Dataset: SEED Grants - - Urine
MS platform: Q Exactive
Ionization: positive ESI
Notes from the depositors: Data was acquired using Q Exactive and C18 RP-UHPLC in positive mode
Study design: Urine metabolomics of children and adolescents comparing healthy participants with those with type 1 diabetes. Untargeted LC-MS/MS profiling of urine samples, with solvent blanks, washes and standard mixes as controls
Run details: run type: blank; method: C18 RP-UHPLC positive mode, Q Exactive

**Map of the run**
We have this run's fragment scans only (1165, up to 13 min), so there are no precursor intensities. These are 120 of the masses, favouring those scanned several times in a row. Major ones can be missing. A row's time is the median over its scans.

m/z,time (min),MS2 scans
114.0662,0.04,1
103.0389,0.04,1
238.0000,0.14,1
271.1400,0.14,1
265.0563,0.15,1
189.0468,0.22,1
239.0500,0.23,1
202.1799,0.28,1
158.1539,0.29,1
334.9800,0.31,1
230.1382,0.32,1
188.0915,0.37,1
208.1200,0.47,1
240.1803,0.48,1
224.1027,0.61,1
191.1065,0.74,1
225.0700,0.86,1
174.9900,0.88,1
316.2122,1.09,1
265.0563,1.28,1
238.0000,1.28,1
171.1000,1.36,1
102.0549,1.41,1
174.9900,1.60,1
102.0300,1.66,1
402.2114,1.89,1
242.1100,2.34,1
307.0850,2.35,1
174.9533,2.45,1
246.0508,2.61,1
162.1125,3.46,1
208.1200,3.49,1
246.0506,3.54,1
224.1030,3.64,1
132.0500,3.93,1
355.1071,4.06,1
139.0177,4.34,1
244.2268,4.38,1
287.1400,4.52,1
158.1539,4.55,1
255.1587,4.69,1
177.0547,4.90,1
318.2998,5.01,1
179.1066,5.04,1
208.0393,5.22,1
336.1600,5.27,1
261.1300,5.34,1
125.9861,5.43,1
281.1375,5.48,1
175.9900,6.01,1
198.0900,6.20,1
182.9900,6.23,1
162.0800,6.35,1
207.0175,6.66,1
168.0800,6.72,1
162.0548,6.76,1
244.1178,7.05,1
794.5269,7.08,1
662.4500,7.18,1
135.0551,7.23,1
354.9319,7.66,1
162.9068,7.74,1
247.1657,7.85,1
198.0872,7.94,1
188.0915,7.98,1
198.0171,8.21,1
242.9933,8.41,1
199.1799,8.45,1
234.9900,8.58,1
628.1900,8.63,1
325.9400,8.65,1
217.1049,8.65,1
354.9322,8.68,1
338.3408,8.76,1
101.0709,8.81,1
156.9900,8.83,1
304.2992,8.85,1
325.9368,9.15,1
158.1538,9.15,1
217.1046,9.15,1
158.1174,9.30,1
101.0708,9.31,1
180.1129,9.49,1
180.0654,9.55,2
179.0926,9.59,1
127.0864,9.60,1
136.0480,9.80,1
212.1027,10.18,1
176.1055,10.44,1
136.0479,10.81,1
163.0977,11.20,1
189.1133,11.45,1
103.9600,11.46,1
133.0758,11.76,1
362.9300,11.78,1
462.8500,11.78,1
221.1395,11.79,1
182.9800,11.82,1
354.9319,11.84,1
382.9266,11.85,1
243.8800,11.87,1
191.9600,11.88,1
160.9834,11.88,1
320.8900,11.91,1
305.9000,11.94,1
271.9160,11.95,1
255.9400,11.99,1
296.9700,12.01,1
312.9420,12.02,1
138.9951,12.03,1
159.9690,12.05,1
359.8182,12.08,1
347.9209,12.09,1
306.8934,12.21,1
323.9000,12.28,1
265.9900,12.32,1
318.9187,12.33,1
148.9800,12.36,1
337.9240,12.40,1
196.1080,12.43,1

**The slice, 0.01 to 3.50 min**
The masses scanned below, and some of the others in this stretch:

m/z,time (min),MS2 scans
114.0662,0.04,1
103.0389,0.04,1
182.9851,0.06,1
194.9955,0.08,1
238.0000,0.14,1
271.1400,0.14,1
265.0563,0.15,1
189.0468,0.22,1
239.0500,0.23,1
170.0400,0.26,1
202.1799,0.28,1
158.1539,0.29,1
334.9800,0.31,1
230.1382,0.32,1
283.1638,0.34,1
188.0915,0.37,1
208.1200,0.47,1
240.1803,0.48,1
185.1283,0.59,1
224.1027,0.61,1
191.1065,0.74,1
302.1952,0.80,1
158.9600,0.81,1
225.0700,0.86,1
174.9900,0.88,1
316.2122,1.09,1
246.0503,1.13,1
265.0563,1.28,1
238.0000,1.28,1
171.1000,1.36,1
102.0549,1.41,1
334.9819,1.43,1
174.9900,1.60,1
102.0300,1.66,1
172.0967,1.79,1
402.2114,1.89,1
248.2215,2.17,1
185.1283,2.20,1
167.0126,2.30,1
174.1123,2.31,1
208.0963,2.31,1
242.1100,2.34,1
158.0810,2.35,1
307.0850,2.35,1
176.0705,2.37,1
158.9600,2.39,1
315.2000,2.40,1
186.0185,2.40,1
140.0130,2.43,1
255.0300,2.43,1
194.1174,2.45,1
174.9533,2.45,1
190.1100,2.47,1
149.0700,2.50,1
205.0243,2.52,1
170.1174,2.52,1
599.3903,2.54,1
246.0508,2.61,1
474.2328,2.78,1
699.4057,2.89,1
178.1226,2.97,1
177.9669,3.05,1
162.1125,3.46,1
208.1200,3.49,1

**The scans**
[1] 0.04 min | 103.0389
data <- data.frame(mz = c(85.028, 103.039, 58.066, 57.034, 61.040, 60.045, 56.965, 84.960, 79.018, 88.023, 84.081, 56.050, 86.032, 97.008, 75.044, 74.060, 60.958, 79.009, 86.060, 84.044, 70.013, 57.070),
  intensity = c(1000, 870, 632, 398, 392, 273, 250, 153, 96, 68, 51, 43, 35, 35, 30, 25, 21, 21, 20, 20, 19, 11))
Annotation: Likely formula C4H6O3 ([M+H]+, ion C4H7O3+).

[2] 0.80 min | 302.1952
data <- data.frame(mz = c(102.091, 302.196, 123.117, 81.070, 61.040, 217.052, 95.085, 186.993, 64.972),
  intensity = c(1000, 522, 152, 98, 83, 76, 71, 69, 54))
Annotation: Tentatively CC1(C)CC(OC(=O)CCC(=O)O)CC(C)(C)N1CCO (C15H27NO5, [M+H]+).
Possible structures for C15H27NO5 [M+H]+ (probability):
CC1(C)CC(OC(=O)CCC(=O)O)CC(C)(C)N1CCO (0.62)
CC1(C)CC(O)CC(C)(C)N1CCOC(=O)CCC(=O)O (0.05)
CCON1C(C)(C)CC(OC(=O)CCC(=O)O)CC1(C)C (0.04)
CC(O)N1C(C)(C)CC(OC(=O)CCC(=O)O)CC1(C)C (0.03)
something else (0.26)
Assigned peaks:
m/z 81.070 C6H9+
m/z 95.085 C7H11+
m/z 102.091 C5H12NO+
m/z 123.117 C9H15+
m/z 302.196 C15H28NO5+ (precursor)

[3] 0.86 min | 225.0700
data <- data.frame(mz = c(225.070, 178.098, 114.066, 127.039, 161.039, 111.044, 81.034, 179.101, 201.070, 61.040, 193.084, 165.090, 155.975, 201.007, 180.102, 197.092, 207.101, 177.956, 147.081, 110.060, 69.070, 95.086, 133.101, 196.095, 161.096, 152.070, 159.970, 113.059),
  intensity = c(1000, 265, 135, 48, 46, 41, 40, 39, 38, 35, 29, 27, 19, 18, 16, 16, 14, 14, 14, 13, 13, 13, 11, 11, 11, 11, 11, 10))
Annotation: Low-mass fragments fit 111.044 C6H7O2+, 81.034 C5H5O+.

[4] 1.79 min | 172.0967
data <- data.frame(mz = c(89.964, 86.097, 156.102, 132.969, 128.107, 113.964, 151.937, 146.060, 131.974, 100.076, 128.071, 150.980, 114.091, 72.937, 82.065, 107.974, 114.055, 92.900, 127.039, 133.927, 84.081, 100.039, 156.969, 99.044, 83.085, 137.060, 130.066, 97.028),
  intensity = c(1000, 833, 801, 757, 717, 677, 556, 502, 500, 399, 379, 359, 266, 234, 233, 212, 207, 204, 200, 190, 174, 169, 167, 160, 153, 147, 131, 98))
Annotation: Ion formula probably C8H14NO3+. Much of the strong signal is not assigned to this ion.

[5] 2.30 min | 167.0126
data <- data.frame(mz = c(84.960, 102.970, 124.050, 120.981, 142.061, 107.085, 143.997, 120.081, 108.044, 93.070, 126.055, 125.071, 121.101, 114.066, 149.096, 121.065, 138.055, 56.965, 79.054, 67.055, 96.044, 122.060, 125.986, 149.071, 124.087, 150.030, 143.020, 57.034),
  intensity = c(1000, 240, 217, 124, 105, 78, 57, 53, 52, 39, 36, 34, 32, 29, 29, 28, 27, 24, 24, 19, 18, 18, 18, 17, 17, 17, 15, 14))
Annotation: No annotation.

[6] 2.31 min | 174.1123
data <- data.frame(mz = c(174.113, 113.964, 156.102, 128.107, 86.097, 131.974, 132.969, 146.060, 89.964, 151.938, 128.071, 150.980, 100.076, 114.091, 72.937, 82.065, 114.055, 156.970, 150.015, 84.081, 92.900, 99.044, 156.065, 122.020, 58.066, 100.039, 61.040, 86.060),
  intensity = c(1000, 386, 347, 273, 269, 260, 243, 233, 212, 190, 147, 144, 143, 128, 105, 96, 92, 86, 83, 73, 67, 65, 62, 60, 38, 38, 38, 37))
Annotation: Likely formula C8H15NO3 ([M+H]+, ion C8H16NO3+).

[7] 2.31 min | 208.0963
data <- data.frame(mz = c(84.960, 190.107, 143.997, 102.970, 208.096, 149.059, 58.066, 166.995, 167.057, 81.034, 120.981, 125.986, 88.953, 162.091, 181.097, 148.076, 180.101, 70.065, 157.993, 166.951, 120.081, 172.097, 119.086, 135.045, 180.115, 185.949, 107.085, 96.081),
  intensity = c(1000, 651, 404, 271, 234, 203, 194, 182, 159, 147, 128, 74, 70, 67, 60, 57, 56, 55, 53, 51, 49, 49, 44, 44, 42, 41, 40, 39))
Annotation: Likely calcium adduct ion: CaC5H18N3O3+.

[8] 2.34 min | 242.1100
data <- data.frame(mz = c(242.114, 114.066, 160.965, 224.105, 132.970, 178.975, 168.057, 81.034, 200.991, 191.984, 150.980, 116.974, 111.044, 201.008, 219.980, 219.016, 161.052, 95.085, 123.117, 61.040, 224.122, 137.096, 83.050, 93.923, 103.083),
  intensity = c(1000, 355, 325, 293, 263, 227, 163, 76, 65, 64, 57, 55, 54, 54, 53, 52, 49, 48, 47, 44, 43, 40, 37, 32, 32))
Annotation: Low-mass fragments fit 114.066 C4H8N3O+, 83.050 C5H7O+.

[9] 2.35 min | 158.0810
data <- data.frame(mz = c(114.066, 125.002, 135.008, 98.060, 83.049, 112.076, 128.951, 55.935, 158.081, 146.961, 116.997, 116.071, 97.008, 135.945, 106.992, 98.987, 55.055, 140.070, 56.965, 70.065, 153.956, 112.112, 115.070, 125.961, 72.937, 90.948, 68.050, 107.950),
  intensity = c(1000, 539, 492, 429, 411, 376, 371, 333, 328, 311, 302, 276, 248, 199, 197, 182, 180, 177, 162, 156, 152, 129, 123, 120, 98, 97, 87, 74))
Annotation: Likely formula C7H11NO3 ([M+H]+, ion C7H12NO3+). Much of the strong signal is not assigned to this ion.

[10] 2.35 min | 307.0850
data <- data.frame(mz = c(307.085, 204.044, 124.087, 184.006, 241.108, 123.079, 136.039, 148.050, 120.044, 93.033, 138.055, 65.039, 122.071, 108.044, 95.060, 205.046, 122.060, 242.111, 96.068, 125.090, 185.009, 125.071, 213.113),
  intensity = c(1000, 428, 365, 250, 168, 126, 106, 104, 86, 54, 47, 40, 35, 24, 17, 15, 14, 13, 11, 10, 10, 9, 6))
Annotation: [M+H]+ of C13H14N4O3S, probably Cc1cc(C)nc(NS(=O)(=O)c2ccc(NC=O)cc2)n1. Likely class: Benzene and substituted derivatives.
Possible structures for C13H14N4O3S [M+H]+ (probability):
Cc1cc(C)nc(NS(=O)(=O)c2ccc(NC=O)cc2)n1 (0.73)
something else (0.27)
Assigned peaks:
m/z 65.039 C5H5+
m/z 93.033 C6H5O+
m/z 95.060 C5H7N2+
m/z 108.044 C6H6NO+
m/z 120.044 C7H6NO+
m/z 122.071 C6H8N3+
m/z 123.079 C6H9N3+•
m/z 124.087 C6H10N3+
m/z 136.039 C7H6NO2+
m/z 138.055 C7H8NO2+
m/z 148.050 C7H6N3O+
m/z 184.006 C7H6NO3S+
m/z 204.044 C6H10N3O3S+
m/z 241.108 C13H13N4O+ loss of H2O2S
m/z 307.085 C13H15N4O3S+ (precursor)

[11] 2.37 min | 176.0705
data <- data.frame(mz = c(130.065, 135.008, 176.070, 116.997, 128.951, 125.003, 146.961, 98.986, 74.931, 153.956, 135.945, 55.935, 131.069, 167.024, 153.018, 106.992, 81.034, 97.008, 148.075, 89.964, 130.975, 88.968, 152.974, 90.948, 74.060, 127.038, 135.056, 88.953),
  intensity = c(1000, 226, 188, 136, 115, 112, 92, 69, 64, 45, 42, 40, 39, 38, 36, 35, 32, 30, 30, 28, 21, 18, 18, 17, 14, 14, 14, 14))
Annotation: Tentatively Indole-3-acetic acid, O=C(O)Cc1c[nH]c2ccccc12 (C10H9NO2, [M+H]+).
Possible structures for C10H9NO2 [M+H]+ (probability):
Indole-3-acetic acid, O=C(O)Cc1c[nH]c2ccccc12 (0.57)
something else (0.43)
Assigned peaks:
m/z 130.065 C9H8N+ loss of CH2O2
m/z 176.070 C10H10NO2+ (precursor)

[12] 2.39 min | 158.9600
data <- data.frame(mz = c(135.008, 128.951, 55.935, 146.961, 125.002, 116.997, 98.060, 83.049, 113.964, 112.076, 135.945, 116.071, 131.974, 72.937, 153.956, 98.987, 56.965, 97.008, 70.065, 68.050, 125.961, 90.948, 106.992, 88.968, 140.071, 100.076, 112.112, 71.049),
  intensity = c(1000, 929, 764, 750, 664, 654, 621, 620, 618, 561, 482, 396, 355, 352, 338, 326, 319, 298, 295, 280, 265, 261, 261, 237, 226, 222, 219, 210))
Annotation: Reads as inorganic or metal-containing ion.

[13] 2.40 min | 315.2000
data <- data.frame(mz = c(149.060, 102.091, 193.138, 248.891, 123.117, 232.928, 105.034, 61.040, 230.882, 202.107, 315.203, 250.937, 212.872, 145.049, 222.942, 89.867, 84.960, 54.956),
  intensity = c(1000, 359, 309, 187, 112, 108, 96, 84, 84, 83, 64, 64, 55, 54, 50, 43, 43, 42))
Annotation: Low-mass fragments fit 123.117 C9H15+, 102.091 C5H12NO+.

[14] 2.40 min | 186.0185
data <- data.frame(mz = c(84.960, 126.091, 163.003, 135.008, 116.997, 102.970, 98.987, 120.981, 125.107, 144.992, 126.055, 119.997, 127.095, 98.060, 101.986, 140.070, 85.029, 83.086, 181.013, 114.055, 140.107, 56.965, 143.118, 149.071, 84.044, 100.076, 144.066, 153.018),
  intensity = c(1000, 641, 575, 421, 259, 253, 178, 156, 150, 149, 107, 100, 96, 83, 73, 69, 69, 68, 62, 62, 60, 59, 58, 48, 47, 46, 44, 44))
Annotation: Unknown.

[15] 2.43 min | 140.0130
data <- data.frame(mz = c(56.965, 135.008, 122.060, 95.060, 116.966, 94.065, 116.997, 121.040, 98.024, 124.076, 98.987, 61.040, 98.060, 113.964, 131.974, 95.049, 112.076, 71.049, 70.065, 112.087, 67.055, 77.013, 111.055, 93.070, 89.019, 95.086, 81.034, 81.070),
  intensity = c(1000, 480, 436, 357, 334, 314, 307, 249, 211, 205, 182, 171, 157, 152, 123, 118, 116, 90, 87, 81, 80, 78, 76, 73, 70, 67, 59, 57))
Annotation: Not annotated.

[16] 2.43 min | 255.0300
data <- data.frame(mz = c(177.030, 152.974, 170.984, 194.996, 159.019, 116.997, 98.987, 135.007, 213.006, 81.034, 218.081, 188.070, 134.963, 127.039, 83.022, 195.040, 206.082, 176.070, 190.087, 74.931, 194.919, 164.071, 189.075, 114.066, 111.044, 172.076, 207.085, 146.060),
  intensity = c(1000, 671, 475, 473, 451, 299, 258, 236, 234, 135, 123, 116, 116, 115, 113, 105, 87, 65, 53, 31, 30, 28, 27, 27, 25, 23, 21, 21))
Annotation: No annotation.

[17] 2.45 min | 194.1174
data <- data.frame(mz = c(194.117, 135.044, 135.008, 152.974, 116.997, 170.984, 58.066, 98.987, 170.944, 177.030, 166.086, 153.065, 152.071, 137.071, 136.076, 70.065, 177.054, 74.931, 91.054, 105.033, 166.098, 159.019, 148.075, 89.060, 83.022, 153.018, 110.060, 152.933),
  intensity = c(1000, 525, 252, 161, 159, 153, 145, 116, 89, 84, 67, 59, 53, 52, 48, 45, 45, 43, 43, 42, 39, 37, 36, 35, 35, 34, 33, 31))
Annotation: Ion formula C11H16NO2+; adduct and structure open.

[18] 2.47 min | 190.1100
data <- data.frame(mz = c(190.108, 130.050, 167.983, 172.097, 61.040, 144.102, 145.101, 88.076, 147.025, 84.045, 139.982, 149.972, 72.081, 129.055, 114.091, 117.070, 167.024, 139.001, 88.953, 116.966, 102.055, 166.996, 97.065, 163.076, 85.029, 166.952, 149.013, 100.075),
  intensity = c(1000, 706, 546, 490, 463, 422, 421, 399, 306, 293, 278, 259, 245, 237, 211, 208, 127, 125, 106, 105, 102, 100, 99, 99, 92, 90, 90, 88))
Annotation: Low-mass fragments fit 145.101 C11H13+, 117.070 C9H9+, 72.081 C4H10N+.

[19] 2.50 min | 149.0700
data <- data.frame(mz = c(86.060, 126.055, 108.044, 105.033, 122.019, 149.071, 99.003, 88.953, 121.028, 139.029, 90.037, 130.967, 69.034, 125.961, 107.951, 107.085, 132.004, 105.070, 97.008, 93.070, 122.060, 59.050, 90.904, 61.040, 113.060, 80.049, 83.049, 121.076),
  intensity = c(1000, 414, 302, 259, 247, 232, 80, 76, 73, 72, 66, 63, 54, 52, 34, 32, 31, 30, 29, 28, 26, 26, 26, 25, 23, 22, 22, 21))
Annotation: Ion formula probably C8H9N2O+.

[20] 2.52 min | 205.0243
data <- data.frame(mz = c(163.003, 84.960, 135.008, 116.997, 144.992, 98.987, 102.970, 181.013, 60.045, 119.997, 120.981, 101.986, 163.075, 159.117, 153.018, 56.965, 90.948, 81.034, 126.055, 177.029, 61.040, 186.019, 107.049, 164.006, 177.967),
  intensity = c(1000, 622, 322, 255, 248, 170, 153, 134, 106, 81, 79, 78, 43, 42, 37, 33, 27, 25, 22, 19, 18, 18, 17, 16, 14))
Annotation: Likely calcium adduct ion: CaC3H9N4O4+.

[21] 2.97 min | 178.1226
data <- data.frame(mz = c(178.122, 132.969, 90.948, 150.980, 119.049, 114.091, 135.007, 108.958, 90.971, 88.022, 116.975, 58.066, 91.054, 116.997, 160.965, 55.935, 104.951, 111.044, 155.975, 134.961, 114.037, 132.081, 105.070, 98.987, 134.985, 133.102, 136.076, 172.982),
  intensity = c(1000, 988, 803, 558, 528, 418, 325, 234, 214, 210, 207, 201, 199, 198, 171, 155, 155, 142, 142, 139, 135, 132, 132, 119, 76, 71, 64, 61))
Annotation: Ion formula probably C11H16NO+. Much of the strong signal is not assigned to this ion.

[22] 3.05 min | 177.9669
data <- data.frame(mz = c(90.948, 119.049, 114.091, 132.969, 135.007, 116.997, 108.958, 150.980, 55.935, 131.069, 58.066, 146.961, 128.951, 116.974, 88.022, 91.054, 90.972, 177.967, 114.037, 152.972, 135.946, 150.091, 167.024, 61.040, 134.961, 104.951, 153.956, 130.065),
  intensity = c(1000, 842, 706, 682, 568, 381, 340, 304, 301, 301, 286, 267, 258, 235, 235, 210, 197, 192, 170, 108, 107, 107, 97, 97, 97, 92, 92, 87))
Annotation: Reads as inorganic or metal-containing ion.

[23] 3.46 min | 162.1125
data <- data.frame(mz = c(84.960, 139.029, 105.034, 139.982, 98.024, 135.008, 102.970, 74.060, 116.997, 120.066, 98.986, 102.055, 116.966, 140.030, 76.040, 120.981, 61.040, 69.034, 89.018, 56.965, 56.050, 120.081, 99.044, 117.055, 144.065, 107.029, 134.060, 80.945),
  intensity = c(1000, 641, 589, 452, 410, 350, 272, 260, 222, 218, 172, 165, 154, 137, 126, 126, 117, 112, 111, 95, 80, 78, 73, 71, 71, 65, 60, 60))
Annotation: Ion formula probably C7H16NO3+. Much of the strong signal is not assigned to this ion.

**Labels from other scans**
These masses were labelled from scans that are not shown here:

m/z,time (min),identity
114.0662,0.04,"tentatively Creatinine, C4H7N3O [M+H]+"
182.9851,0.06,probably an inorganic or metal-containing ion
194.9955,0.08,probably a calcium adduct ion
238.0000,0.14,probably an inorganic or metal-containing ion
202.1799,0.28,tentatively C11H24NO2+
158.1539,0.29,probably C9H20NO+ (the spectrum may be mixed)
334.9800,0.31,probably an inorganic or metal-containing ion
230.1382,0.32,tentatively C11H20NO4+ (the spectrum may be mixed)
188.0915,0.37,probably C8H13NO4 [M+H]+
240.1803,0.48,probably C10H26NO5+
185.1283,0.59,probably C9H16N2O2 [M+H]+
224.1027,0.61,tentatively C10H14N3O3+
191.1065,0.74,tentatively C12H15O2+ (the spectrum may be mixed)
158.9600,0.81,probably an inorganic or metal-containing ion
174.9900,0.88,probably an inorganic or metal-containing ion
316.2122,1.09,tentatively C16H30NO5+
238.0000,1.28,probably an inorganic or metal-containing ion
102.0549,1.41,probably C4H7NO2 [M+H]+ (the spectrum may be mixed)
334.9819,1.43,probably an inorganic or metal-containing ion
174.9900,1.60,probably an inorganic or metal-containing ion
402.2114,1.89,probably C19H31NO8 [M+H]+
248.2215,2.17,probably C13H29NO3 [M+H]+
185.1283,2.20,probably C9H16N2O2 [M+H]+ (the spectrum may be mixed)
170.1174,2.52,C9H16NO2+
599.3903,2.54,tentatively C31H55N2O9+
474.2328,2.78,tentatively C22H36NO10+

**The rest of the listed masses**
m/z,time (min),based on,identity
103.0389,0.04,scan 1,probably C4H6O3 [M+H]+
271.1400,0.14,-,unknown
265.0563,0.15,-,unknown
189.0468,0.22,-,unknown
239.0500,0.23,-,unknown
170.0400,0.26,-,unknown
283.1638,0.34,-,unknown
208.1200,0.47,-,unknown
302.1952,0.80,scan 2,"tentatively CC1(C)CC(OC(=O)CCC(=O)O)CC(C)(C)N1CCO, C15H27NO5 [M+H]+, usually a lab contaminant"
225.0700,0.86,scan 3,unknown
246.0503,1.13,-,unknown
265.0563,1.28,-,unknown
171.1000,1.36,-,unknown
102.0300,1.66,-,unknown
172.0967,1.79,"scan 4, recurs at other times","tentatively C8H14NO3+ (the spectrum may be mixed) (perhaps background, or a peak's tail)"
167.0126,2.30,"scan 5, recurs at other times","unknown (perhaps background, or a peak's tail)"
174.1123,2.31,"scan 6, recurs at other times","probably C8H15NO3 [M+H]+ (perhaps background, or a peak's tail)"
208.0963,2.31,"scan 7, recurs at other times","probably a calcium adduct ion (perhaps background, or a peak's tail)"
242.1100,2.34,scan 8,unknown
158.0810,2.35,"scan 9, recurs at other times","probably C7H11NO3 [M+H]+ (the spectrum may be mixed) (perhaps background, or a peak's tail)"
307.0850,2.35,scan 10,"likely Cc1cc(C)nc(NS(=O)(=O)c2ccc(NC=O)cc2)n1, C13H14N4O3S [M+H]+"
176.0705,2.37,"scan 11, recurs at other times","tentatively Indole-3-acetic acid, C10H9NO2 [M+H]+ (perhaps background, or a peak's tail)"
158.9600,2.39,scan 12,probably an inorganic or metal-containing ion
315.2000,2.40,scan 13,unknown
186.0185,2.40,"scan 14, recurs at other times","unknown (perhaps background, or a peak's tail)"
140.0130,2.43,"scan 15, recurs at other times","unknown (perhaps background, or a peak's tail)"
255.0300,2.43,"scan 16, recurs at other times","unknown (perhaps background, or a peak's tail)"
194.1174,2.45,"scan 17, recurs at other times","probably C11H16NO2+ (perhaps background, or a peak's tail)"
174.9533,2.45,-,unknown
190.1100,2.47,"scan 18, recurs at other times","unknown (perhaps background, or a peak's tail)"
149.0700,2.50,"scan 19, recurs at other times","tentatively C8H9N2O+ (perhaps background, or a peak's tail)"
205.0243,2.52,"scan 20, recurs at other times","probably a calcium adduct ion (perhaps background, or a peak's tail)"
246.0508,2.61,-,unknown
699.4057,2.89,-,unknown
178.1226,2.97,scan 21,tentatively C11H16NO+ (the spectrum may be mixed)
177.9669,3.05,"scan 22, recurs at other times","probably an inorganic or metal-containing ion (perhaps background, or a peak's tail)"
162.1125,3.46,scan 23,tentatively C7H16NO3+ (the spectrum may be mixed)
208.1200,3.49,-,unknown